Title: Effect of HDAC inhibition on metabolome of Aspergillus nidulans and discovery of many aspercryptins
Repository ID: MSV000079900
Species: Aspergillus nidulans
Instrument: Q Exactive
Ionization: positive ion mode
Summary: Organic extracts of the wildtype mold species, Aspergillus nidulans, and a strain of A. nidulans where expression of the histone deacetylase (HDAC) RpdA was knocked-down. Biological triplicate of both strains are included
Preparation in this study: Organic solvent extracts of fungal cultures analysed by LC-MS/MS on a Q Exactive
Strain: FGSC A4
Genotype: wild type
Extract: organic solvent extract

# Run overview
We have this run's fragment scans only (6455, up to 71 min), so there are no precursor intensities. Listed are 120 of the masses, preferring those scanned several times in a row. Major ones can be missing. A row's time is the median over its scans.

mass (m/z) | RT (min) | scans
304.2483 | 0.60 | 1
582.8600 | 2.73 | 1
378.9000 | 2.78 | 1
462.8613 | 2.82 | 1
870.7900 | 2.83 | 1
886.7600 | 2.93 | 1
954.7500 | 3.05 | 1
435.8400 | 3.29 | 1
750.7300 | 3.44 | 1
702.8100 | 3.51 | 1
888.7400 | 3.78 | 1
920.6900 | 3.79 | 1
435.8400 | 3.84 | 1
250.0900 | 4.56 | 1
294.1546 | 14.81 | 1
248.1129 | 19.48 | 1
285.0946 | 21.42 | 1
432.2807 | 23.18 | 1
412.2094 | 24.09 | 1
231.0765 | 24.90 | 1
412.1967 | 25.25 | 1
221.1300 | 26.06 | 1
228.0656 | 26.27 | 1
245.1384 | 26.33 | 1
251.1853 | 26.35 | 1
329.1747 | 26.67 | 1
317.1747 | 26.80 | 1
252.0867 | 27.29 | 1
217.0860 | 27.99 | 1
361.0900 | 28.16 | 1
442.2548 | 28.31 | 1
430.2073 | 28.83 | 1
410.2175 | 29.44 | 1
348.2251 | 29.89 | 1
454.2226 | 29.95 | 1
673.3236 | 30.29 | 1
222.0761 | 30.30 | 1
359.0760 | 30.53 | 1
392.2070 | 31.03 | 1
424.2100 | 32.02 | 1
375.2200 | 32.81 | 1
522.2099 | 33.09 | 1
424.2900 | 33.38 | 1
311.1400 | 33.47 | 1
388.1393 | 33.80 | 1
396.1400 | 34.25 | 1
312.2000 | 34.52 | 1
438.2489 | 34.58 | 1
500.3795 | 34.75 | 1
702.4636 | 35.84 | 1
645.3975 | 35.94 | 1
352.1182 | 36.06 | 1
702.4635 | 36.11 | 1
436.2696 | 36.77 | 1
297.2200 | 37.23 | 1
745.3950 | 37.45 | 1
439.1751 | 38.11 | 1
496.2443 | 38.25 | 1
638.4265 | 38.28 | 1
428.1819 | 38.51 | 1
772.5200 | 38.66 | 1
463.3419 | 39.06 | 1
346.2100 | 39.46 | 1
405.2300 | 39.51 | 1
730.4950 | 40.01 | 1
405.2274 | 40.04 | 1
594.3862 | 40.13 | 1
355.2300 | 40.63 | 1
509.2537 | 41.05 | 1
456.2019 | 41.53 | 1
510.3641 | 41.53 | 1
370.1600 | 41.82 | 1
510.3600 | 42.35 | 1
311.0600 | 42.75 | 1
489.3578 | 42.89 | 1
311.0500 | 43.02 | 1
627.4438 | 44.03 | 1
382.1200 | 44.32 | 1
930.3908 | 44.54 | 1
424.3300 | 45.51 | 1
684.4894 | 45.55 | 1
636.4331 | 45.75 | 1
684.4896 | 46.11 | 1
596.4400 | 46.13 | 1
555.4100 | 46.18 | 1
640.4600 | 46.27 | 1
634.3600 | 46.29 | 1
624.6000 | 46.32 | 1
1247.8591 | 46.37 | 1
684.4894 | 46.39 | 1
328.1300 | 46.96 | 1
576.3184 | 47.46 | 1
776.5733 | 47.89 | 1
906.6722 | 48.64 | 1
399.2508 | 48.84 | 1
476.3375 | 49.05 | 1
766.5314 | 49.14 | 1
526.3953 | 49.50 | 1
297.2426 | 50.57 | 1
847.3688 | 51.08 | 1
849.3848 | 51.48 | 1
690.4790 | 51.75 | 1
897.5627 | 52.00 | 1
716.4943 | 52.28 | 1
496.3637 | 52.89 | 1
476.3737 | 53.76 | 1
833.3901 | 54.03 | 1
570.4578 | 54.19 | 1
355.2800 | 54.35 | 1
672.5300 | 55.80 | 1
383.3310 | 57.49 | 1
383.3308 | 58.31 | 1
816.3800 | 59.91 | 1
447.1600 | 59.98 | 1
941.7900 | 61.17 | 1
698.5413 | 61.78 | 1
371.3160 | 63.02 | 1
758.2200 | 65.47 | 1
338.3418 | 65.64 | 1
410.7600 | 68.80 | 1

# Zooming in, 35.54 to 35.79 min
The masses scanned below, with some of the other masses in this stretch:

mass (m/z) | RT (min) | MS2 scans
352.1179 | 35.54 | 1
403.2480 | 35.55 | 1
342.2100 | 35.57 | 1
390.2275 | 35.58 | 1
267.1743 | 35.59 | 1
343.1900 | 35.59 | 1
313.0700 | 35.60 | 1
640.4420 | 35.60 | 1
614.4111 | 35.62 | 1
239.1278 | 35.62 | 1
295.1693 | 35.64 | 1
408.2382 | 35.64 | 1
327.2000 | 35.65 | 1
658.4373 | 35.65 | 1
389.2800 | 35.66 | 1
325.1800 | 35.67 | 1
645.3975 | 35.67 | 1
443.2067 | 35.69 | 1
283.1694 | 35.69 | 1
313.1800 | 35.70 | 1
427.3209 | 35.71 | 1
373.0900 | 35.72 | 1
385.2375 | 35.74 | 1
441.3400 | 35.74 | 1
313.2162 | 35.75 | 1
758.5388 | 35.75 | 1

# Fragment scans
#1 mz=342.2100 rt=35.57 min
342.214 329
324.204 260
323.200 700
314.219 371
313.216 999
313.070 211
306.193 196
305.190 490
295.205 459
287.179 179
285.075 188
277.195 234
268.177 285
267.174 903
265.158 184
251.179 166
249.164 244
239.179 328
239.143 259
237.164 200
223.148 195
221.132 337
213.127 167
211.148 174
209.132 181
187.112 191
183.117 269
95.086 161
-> Fragments with one fitting formula: 95.086 C7H11+.

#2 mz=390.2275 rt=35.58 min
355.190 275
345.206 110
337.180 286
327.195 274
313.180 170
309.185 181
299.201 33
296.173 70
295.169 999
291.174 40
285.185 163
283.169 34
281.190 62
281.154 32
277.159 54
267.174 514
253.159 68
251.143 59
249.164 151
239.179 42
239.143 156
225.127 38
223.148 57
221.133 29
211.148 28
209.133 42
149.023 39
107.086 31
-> Assigned ions: 337.180 C22H25O3+, 295.169 C20H23O2+, 267.174 C19H23O+. Ion C22H32NO5+, likely [M+NH4]+ of C22H28O5; structure open. (p = 0.95)

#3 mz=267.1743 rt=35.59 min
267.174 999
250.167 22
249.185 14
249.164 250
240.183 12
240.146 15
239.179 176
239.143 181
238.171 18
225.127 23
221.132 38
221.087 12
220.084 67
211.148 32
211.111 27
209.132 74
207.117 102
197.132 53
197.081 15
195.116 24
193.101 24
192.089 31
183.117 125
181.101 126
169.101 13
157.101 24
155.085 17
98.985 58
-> The ion is C19H23O+. (p = 0.99)

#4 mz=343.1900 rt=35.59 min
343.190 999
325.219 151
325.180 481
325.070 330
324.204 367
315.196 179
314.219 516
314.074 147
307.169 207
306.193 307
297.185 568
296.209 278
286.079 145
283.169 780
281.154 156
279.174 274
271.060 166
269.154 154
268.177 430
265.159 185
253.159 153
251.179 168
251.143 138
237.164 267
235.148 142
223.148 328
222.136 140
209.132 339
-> Fragment formulas: 325.180 C21H25O3+, 297.185 C20H25O2+, 283.169 C19H23O2+, 209.132 C16H17+. The ion is C21H27O4+. (p = 0.99)

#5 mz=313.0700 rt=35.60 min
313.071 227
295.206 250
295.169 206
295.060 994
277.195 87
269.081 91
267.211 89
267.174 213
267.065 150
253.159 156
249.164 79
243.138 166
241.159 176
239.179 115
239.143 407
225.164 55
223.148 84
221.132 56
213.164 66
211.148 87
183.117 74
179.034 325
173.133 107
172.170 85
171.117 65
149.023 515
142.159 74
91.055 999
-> Precursor loses H2O to 295.060, CH2O2 to 267.065. Fragment formulas: 295.060 C17H11O5+, 269.081 C16H13O4+, 267.065 C16H11O4+, 179.034 C9H7O4+, 149.023 C8H5O3+, 91.055 C7H7+. Ion C17H13O6+, likely [M+H]+ of C17H12O6; structure open. (p = 0.76)

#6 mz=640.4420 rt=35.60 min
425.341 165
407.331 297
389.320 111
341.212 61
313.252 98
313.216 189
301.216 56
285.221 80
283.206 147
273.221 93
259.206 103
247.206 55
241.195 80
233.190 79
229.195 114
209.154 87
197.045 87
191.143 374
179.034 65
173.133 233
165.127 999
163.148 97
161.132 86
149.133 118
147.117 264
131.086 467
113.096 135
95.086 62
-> Assigned ions: 165.127 C11H17O+, 131.086 C10H11+. Ion C35H62NO9+, likely [M+NH4]+ of C35H58O9; structure open. (p = 0.78)

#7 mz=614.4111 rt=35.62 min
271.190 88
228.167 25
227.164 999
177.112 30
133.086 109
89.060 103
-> Fragment formulas: 227.164 C13H23O3+, 133.086 C6H13O3+, 89.060 C4H9O2+. Ion C29H60NO12+, likely [M+NH4]+ of C29H56O12; structure open. (p = 0.98)

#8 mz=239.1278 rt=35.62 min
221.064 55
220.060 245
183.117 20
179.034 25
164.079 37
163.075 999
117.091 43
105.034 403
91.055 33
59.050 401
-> Peaks explained: 163.075 C10H11O2+, 105.034 C7H5O+, 59.050 C3H7O+. Ion C13H19O4+, likely [M+H]+ of C13H18O4; structure open. (p = 0.94).
Ranked candidates for C13H18O4 [M+H]+: 1-(2-hydroxypropoxy)propan-2-yl benzoate, CC(O)COCC(C)OC(=O)c1ccccc1 0.17 | 1-(1-hydroxypropan-2-yloxy)propan-2-yl benzoate, CC(CO)OCC(C)OC(=O)c1ccccc1 0.05 | 2-(2-hydroxypropoxy)propyl benzoate, CC(O)COC(C)COC(=O)c1ccccc1 0.03 | 3-(3-hydroxypropoxy)propyl benzoate, O=C(OCCCOCCCO)c1ccccc1 0.03 | none of these 0.72

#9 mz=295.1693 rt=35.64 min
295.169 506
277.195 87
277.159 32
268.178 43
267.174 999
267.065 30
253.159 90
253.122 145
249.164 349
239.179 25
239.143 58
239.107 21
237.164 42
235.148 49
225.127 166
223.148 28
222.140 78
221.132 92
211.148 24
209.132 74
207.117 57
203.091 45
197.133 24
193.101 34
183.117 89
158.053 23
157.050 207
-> Assigned product ions: 267.174 C19H23O+, 253.122 C17H17O2+, 249.164 C19H21+, 225.127 C16H17O+. The ion is C20H23O2+. (p = 0.99)

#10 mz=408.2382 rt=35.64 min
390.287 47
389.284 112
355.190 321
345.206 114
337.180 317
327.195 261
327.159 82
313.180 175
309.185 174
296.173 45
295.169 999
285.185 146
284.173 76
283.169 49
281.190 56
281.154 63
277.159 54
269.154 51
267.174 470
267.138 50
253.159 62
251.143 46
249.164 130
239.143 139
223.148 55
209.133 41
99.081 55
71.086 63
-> Ion C22H34NO6+, likely [M+NH4]+ of C22H30O6; structure open. (p = 0.98)

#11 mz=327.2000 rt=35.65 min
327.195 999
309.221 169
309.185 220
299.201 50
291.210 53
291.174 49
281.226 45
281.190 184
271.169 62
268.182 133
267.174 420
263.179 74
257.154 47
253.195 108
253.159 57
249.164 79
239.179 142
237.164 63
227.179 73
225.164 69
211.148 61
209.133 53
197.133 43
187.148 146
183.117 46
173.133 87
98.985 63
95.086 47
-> Likely calcium adduct ion: CaC17H34NCl+. (p = 0.61)

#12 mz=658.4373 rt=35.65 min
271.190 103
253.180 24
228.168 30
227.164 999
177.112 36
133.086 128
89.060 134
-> Peaks explained: 227.164 C13H23O3+, 133.086 C6H13O3+, 89.060 C4H9O2+. Ion C31H64NO13+, likely [M+NH4]+ of C31H60O13; structure open. (p = 0.98).
Ranked candidates for C31H60O13 [M+NH4]+: CC(=O)CCCCCCCCC(=O)OCCOCCOCCOCCOCCOCCOCCOCCOCCOCCO (in silico) 0.13 | C=C(CCCCCCCCC(=O)O)OCCOCCOCCOCCOCCOCCOCCOCCOCCOCCO (in silico) 0.04 | none of these 0.83

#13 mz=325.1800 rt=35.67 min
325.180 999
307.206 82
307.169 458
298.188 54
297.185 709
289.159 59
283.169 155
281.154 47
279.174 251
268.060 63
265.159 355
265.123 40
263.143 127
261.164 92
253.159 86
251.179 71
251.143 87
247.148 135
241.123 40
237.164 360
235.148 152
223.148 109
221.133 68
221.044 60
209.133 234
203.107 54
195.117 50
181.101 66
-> Assigned ions: 307.169 C21H23O2+, 297.185 C20H25O2+, 265.159 C19H21O+, 237.164 C18H21+. The ion is C21H25O3+. (p = 0.97)

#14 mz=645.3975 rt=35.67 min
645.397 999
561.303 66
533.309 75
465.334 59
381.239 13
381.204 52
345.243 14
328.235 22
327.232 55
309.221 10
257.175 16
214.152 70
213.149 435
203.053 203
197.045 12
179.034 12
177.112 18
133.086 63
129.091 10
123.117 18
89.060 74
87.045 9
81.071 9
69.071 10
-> Elutes with scan 6, and together they fit one molecule, C35H58O9, as [M+NH4]+ there and [M+Na]+ here. That would make the ion C35H58NaO9+.

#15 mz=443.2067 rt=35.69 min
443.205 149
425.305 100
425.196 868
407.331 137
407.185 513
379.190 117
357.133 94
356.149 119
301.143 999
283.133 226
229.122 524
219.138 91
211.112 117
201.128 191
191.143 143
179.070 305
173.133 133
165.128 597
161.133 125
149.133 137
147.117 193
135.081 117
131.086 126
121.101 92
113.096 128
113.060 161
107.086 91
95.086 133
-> Fragments: 425.196 C25H29O6+, 407.185 C25H27O5+, 301.143 C18H21O4+, 229.122 C15H17O2+, 179.070 C10H11O3+, 165.128 C11H17O+. The ion is C25H31O7+. (p = 0.99)

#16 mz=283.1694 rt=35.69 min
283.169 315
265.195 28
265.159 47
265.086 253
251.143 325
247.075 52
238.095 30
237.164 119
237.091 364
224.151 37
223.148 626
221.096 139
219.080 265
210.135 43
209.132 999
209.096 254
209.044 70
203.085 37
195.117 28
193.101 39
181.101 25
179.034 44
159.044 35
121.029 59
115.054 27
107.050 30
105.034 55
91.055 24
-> Assigned product ions: 223.148 C17H19+, 209.132 C16H17+. The ion is C19H23O2+. (p = 0.99)

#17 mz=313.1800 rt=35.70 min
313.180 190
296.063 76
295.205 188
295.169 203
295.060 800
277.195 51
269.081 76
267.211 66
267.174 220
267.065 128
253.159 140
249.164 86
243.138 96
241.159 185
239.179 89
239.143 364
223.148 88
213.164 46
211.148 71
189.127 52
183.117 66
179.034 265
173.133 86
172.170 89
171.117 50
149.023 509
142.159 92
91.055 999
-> Fragments: 295.169 C20H23O2+, 267.174 C19H23O+, 241.159 C17H21O+, 239.143 C17H19O+, 149.023 C8H5O3+, 91.055 C7H7+. The ion is C20H25O3+. (p = 0.99)

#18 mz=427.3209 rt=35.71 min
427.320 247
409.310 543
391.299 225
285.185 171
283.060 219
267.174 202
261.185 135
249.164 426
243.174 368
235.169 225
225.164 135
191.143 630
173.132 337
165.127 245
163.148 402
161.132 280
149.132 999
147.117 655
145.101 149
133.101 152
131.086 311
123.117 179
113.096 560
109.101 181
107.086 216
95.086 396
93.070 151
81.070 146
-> Peaks explained: 149.132 C11H17+, 147.117 C11H15+. The ion is C28H43O3+. (p = 1.00)

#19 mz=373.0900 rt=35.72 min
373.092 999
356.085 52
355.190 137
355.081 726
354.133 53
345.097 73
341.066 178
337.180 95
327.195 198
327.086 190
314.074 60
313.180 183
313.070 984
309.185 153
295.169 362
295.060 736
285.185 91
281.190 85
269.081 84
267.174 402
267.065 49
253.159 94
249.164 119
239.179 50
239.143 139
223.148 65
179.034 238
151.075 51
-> Precursor loses H2O to 355.081, CH4O to 341.066, CH2O2 to 327.086, C2H4O2 to 313.070. Assigned ions: 313.070 C17H13O6+, 295.060 C17H11O5+. Ion C19H17O8+, likely [M+H]+ of C19H16O8; structure open. (p = 0.85)

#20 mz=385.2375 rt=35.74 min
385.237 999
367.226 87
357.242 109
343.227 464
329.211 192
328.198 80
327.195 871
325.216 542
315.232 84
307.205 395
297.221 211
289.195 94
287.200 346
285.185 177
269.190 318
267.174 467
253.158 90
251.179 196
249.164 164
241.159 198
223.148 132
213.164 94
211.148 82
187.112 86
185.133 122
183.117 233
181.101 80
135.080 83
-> The ion is C24H33O4+. (p = 0.99)

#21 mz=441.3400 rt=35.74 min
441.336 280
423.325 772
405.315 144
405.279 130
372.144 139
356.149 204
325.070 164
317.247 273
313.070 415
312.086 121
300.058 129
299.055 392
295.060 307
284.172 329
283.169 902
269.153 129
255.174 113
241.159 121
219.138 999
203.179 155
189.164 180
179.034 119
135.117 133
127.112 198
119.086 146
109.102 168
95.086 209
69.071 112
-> Fragments with one fitting formula: 135.117 C10H15+, 119.086 C9H11+, 109.102 C8H13+, 95.086 C7H11+, 69.071 C5H9+.

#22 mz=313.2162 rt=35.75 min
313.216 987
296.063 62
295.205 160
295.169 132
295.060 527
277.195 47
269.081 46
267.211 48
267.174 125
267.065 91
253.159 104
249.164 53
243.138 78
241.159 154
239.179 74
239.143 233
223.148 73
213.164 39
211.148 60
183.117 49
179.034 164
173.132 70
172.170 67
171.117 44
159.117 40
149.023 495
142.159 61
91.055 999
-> Fragments: 295.205 C21H27O+, 241.159 C17H21O+, 239.143 C17H19O+, 91.055 C7H7+. The ion is C21H29O2+. (p = 0.95)

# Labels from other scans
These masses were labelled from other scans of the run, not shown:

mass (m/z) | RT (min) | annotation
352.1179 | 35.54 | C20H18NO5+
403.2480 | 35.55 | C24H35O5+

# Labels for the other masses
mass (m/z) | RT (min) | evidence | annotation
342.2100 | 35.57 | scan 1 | unknown
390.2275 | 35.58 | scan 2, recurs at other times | probably C22H28O5 [M+NH4]+ (perhaps background, or a peak's tail)
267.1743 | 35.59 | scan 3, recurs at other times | C19H23O+ (perhaps background, or a peak's tail)
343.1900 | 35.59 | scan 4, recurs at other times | C21H27O4+ (perhaps background, or a peak's tail)
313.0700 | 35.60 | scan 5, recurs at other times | probably C17H12O6 [M+H]+ (perhaps background, or a peak's tail)
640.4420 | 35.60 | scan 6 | probably C35H58O9 [M+NH4]+
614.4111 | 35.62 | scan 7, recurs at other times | probably C29H56O12 [M+NH4]+ (perhaps background, or a peak's tail)
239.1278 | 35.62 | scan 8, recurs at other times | probably C13H18O4 [M+H]+ (perhaps background, or a peak's tail)
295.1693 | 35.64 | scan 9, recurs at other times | C20H23O2+ (perhaps background, or a peak's tail)
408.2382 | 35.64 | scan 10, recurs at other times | probably C22H30O6 [M+NH4]+ (perhaps background, or a peak's tail)
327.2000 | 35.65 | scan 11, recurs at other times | probably a calcium adduct ion (perhaps background, or a peak's tail)
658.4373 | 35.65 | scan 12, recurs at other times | probably C31H60O13 [M+NH4]+ (perhaps background, or a peak's tail)
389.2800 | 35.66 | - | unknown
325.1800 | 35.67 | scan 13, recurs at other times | C21H25O3+ (perhaps background, or a peak's tail)
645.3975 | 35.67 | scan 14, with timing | probably [M+Na]+ of the molecule that gives 640.4420 (C35H58O9)
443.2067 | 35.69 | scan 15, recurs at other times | C25H31O7+ (perhaps background, or a peak's tail)
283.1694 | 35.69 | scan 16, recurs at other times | C19H23O2+ (perhaps background, or a peak's tail)
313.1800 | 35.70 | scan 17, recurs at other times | C20H25O3+ (perhaps background, or a peak's tail)
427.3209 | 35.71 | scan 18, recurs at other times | C28H43O3+ (perhaps background, or a peak's tail)
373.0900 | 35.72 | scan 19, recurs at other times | probably C19H16O8 [M+H]+ (perhaps background, or a peak's tail)
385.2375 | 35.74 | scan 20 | C24H33O4+
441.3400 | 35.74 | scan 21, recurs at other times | unknown (perhaps background, or a peak's tail)
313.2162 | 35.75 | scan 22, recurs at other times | C21H29O2+ (perhaps background, or a peak's tail)
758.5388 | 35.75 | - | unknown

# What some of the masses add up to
- At 35.60 min, 2 masses probably come from one molecule, C35H58O9: 640.4420 [M+NH4]+ and 645.3975 [M+Na]+.